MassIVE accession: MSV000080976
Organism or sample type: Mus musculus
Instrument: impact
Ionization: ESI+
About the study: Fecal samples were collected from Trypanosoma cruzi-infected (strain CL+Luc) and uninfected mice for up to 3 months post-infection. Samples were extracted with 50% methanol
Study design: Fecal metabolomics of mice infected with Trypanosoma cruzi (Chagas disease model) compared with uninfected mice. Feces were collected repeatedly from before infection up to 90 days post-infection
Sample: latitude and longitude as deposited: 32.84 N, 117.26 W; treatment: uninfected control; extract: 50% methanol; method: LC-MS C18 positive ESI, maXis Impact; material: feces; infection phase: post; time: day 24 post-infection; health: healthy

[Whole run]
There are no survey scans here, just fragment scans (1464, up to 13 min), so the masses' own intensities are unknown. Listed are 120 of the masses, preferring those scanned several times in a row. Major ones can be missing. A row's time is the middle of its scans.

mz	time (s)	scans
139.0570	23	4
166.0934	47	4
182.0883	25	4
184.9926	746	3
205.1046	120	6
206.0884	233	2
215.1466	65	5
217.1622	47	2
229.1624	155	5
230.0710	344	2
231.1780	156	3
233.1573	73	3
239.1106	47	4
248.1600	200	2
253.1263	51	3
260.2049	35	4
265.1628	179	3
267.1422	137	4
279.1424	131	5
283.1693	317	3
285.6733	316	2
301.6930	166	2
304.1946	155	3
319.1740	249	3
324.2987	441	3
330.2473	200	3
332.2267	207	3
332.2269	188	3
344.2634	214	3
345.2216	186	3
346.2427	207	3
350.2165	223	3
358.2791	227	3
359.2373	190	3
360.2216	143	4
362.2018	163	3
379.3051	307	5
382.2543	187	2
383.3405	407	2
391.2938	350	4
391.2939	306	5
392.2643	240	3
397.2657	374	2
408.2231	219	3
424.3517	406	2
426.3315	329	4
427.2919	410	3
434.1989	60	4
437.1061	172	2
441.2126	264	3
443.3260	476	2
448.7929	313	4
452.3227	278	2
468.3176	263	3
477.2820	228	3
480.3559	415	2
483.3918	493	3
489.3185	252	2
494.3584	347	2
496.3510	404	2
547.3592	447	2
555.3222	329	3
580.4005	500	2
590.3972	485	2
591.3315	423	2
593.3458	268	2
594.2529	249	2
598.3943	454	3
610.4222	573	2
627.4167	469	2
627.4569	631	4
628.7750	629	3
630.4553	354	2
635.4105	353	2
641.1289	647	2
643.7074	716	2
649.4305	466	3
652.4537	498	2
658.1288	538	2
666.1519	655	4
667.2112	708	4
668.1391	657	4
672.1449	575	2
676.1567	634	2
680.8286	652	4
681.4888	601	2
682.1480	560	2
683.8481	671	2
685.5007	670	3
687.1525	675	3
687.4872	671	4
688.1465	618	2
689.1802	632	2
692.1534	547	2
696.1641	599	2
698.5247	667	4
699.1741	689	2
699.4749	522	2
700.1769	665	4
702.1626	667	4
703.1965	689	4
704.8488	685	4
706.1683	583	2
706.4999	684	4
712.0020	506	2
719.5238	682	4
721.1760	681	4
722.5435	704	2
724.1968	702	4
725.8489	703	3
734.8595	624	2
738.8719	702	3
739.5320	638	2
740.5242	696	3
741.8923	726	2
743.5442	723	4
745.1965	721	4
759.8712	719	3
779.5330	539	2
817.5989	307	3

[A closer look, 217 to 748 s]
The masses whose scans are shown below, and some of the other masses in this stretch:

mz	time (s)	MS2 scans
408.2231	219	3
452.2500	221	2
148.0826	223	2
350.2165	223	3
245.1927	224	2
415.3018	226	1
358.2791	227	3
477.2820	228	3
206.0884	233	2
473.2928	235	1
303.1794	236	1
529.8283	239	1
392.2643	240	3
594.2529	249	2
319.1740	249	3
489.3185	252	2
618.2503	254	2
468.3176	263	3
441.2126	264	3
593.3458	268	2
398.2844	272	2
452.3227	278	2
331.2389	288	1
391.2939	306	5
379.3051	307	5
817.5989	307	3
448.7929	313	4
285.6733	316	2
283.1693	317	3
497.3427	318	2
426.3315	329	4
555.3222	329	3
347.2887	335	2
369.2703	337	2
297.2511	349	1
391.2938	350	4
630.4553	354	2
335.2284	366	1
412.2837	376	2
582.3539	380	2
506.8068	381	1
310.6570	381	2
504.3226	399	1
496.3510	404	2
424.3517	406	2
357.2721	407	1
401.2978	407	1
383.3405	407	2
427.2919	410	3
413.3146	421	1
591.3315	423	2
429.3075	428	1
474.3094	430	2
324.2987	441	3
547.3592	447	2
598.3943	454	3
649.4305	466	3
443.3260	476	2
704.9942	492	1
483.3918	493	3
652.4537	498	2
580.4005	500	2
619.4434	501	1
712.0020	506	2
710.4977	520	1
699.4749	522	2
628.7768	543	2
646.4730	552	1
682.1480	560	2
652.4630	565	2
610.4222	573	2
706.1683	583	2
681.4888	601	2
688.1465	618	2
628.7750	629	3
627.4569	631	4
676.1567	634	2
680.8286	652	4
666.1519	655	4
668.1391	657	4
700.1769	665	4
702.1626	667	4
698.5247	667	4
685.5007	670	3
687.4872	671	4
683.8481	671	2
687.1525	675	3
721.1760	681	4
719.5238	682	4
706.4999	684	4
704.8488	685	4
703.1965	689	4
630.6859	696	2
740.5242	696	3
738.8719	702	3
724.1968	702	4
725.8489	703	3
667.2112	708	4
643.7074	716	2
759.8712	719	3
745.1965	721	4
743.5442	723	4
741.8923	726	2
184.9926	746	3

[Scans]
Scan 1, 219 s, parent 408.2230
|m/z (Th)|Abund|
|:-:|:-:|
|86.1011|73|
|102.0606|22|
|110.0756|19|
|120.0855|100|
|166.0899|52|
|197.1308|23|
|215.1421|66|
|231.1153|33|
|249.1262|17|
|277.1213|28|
Formula: undetermined. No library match.

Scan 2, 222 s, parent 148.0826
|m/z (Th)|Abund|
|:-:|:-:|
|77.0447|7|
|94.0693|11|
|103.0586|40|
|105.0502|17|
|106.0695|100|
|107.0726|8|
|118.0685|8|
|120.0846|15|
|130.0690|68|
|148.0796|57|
Ion C6H14NOS+, likely [M+H]+ of C6H13NOS; structure open.
Peaks: 148.0796 C6H14NOS+ precursor; 130.0690 C6H12NS+ (loss of H2O); 120.0846 C5H14NS+ (loss of CO); 118.0685 C5H12NS+ (loss of CH2O); 106.0695 C4H12NS+ (loss of C2H2O); 103.0586 C5H11S+ (loss of CH3NO)

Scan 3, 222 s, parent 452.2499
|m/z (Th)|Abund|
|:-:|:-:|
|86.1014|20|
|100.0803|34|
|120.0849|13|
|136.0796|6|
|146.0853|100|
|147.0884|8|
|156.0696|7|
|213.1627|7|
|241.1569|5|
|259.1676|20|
Ion formula probably C20H38NO10+. This spectrum alone may not be enough to confirm it. Much of the strong signal is not assigned to this ion.

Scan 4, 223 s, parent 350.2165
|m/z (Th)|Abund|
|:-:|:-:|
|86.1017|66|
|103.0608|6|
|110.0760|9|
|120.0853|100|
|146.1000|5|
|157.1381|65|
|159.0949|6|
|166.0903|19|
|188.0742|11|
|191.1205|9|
Ion formula probably C20H32NO2S+. A better scan would help confirm this. Much of the strong signal is not assigned to this ion.

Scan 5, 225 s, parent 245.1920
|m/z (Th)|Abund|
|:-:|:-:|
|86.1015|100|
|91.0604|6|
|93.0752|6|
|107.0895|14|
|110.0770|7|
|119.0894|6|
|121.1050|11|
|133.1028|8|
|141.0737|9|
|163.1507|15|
Ion formula probably C17H25O+. May be an in-source fragment. Much of the strong signal is not assigned to this ion.

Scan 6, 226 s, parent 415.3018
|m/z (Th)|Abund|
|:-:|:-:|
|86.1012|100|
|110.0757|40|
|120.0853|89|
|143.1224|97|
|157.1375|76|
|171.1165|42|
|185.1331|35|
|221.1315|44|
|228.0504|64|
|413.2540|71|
Formula: undetermined. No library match.

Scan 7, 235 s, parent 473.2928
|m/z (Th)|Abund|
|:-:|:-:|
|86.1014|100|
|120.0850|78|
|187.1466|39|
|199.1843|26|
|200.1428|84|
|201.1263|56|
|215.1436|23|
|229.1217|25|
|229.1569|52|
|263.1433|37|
Formula: undetermined. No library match.

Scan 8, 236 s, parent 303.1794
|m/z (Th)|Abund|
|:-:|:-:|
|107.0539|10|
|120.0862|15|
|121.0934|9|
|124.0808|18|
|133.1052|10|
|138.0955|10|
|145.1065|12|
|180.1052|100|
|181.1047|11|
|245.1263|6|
Ion formula probably C11H23N6O4+. This spectrum alone may not be enough to confirm it. Much of the strong signal is not assigned to this ion.

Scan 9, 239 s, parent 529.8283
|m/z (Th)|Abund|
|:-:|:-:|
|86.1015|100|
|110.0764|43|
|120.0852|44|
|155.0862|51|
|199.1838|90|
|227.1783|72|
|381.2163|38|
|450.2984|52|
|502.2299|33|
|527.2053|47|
Formula: undetermined. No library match.

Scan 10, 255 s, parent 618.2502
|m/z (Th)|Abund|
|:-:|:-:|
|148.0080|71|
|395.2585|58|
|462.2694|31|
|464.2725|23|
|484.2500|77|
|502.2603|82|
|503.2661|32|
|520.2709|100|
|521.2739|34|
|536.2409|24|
Ion formula probably C26H46NNaO10PS+.
Chance of each structure for C26H46NO10PS [M+Na]+: CC(CCC(=O)NCCS(=O)(=O)O)C1CCC2C3C(O)CC4CC(OP(=O)(O)O)CCC4(C)C3CC(O)C12C: 0.15; other: 0.85
Peaks: 148.0080 C4H6NO3S+

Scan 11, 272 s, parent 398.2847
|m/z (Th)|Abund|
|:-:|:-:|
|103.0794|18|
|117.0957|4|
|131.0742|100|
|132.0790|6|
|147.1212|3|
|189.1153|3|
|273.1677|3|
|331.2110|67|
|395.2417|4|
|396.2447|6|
Candidate ion formulas, none certain: C21H40N3O2S+ 0.10. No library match.

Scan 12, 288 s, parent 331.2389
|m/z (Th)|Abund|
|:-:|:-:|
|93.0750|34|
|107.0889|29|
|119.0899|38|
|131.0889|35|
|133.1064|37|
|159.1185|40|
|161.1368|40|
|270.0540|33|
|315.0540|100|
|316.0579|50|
Formula: undetermined. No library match.

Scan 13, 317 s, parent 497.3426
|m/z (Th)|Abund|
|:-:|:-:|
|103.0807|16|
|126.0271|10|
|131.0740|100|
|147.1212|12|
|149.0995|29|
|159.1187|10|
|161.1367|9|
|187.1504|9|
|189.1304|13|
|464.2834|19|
Ion formula probably C27H49N2O4S+. This ion alone may not settle the call.
Peaks: 187.1504 C14H19+; 161.1367 C9H21S+; 159.1187 C12H15+; 149.0995 C7H17OS+; 147.1212 C8H19S+

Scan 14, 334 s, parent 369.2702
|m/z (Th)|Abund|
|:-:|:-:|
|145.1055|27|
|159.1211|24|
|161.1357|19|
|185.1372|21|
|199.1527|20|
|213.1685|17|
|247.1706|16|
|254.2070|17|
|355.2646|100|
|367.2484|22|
Candidate ion formulas, none certain: C19H37N4OS+ 0.10. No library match.

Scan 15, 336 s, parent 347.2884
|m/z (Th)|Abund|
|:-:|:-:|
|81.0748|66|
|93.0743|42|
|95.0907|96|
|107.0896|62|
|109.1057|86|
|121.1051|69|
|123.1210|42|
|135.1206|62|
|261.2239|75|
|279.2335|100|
Formula: undetermined. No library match.

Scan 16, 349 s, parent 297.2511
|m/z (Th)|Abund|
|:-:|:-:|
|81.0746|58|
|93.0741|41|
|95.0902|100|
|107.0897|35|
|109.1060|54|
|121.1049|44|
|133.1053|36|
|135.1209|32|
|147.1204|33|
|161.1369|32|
Formula: undetermined. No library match.

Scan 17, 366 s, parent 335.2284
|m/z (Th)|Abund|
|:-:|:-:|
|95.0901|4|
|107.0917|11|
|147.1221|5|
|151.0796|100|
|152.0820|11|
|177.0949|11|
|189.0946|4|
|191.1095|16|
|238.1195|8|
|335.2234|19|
Candidate ion formulas, none certain: C17H35O4S+ 0.33. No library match.

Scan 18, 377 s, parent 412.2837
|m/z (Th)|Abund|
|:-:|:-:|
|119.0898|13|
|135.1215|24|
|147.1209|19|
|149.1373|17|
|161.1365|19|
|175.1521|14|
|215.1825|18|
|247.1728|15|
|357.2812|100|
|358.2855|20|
Ion formula probably C26H38NO3+. This spectrum alone may not be enough to confirm it.

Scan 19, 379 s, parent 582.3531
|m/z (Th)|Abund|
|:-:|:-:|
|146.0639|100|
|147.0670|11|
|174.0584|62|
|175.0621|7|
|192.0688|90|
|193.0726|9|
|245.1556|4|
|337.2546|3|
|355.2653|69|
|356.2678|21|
Ion formula probably C30H50N3O6S+. What was isolated is the M+2 isotope of that ion.

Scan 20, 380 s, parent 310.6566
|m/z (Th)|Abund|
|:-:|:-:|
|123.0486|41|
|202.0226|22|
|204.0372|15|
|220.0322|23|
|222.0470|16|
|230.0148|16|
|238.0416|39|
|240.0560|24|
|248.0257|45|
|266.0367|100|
Formula: undetermined. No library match.

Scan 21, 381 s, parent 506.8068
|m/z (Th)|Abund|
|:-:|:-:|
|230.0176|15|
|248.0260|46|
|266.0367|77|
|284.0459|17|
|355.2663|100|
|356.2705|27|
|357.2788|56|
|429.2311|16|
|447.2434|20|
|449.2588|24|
Formula: undetermined. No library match.

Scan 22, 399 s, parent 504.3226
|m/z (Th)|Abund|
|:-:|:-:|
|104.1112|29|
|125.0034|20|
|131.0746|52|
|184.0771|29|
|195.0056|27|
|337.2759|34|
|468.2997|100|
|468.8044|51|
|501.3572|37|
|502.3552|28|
Losses from the precursor: 2 H2O to 468.2997. Formula: undetermined. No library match.

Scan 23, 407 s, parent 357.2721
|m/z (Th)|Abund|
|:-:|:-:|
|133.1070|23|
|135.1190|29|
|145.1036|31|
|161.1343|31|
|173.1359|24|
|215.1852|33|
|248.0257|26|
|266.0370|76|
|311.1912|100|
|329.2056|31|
Formula: undetermined. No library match.

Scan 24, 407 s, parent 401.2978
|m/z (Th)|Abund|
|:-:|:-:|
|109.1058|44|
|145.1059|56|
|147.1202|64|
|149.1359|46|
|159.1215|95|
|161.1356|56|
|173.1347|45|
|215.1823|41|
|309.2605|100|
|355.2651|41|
Formula: undetermined. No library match.

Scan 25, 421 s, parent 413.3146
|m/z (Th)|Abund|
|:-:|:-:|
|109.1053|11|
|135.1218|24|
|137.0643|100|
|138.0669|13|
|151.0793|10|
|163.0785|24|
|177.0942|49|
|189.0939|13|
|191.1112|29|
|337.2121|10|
Formula: undetermined. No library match.

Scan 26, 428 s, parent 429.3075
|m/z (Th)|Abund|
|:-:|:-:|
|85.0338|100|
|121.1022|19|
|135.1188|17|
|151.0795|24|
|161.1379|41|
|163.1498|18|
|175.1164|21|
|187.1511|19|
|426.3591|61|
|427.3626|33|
Formula: undetermined. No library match.

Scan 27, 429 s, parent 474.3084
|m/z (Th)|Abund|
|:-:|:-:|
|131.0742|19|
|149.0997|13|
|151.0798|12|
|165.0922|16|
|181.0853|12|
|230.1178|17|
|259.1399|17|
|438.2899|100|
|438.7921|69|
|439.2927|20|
Losses from the precursor: 2 H2O to 438.2899. Formula: undetermined. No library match.

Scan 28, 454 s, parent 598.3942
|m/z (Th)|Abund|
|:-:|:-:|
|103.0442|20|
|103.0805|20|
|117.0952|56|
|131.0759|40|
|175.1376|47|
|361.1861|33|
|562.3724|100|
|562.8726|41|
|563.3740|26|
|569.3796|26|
Losses from the precursor: 2 H2O to 562.3724. Formula: undetermined. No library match.

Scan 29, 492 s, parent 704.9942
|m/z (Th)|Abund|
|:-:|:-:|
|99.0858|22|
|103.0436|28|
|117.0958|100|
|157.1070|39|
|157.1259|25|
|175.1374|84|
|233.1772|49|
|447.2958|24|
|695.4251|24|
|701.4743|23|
Candidate ion formulas, none certain: C19H22BrF3KN4O14+ 0.50. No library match.

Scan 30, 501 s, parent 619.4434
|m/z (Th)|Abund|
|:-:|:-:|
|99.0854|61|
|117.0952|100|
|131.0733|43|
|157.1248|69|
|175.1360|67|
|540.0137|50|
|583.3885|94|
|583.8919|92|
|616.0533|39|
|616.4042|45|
Formula: undetermined. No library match.

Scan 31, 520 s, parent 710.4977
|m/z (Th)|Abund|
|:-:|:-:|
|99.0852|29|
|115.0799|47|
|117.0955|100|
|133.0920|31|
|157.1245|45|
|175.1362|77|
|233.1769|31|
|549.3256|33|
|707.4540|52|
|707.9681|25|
Formula: undetermined. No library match.

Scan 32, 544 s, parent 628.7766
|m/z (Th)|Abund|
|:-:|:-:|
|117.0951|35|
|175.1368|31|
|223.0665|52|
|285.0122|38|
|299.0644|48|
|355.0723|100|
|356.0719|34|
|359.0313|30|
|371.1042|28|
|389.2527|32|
Reads as siloxane background ion.

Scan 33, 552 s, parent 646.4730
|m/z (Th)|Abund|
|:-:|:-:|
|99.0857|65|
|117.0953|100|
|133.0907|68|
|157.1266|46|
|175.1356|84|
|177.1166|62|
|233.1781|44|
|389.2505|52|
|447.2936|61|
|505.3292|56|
Ion formula probably C31H68NO12+. This spectrum alone may not be enough to confirm it. Much of the strong signal is not assigned to this ion.

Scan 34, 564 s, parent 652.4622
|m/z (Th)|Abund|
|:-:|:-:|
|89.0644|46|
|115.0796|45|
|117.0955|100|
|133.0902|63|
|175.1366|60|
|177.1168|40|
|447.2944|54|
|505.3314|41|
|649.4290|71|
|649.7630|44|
Formula: undetermined. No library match.

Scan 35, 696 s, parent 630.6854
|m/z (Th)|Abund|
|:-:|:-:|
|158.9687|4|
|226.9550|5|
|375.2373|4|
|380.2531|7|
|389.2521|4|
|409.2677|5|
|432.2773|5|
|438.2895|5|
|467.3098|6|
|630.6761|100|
Reads as inorganic or metal-containing ion. A better scan would help confirm this.

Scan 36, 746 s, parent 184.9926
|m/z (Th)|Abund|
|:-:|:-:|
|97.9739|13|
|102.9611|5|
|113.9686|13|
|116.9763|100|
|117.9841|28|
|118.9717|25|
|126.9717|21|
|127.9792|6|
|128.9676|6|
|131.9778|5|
Reads as inorganic or metal-containing ion.

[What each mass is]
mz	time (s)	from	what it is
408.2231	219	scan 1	unassigned
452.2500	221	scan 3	tentatively C20H38NO10+ (the spectrum may be mixed)
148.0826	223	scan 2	probably C6H13NOS [M+H]+
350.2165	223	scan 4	tentatively C20H32NO2S+ (the spectrum may be mixed)
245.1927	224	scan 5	tentatively C17H25O+ (the spectrum may be mixed)
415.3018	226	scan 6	unassigned
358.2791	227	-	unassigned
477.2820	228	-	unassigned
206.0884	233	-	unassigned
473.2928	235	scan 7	unassigned
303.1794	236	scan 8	tentatively C11H23N6O4+ (the spectrum may be mixed)
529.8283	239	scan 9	unassigned
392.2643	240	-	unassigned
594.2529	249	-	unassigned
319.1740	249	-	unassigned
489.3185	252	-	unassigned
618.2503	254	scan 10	tentatively C26H46NNaO10PS+
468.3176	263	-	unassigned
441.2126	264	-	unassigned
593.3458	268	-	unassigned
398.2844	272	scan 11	unassigned
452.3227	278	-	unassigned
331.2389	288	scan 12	unassigned
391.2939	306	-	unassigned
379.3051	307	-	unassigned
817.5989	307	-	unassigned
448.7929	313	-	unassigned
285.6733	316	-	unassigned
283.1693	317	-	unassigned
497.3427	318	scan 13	tentatively C27H49N2O4S+
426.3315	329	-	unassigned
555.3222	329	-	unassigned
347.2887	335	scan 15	unassigned
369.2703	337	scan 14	unassigned
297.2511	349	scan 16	unassigned
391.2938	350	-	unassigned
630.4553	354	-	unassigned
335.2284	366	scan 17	unassigned
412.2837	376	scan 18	tentatively C26H38NO3+
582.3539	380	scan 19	perhaps an isotope peak of C30H50N3O6S+
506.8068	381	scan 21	unassigned
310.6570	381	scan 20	unassigned
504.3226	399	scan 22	unassigned
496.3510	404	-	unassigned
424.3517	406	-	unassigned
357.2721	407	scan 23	unassigned
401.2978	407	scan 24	unassigned
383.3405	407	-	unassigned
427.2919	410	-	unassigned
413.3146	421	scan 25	unassigned
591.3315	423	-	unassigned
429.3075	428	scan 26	unassigned
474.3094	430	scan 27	unassigned
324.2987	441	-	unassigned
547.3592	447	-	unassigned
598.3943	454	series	probably a PEG-type polymer or detergent, one of a series with steps of C2H4O
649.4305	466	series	probably a PEG-type polymer or detergent, one of a series with steps of C2H4O
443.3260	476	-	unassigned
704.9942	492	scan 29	unassigned
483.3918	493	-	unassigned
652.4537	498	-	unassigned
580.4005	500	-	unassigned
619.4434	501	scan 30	unassigned
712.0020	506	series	probably a PEG-type polymer or detergent, one of a series with steps of C2H4O
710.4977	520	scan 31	unassigned
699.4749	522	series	probably a PEG-type polymer or detergent, one of a series with steps of C2H4O
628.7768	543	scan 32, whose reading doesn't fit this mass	probably a PEG-type polymer or detergent, one of a series with steps of C2H4O
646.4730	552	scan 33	tentatively C31H68NO12+ (the spectrum may be mixed)
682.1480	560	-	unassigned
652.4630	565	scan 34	unassigned
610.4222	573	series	probably a PEG-type polymer or detergent, one of a series with steps of C2H4O
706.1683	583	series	probably a PEG-type polymer or detergent, one of a series with steps of C2H4O
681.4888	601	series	probably a PEG-type polymer or detergent, one of a series with steps of C2H4O
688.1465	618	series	probably a PEG-type polymer or detergent, one of a series with steps of C2H4O
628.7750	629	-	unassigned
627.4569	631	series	probably a PEG-type polymer or detergent, one of a series with steps of C2H4O
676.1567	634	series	probably a PEG-type polymer or detergent, one of a series with steps of C2H4O
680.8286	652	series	probably a PEG-type polymer or detergent, one of a series with steps of C2H4O
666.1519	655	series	probably a PEG-type polymer or detergent, one of a series with steps of C2H4O
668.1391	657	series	probably a PEG-type polymer or detergent, one of a series with steps of C2H4O
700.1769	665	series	probably a PEG-type polymer or detergent, one of a series with steps of C2H4O
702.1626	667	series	probably a PEG-type polymer or detergent, one of a series with steps of C2H4O
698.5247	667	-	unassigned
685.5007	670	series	probably a PEG-type polymer or detergent, one of a series with steps of C2H4O
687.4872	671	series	probably a PEG-type polymer or detergent, one of a series with steps of C2H4O
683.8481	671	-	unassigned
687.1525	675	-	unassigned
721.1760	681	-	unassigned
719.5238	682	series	probably a PEG-type polymer or detergent, one of a series with steps of C2H4O
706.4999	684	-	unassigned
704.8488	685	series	probably a PEG-type polymer or detergent, one of a series with steps of C2H4O
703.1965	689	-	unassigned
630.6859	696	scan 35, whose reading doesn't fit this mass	unassigned
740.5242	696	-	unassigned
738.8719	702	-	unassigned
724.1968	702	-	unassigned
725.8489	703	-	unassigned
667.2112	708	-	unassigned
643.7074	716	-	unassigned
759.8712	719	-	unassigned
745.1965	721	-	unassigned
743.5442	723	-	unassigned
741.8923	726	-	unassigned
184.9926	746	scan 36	probably an inorganic or metal-containing ion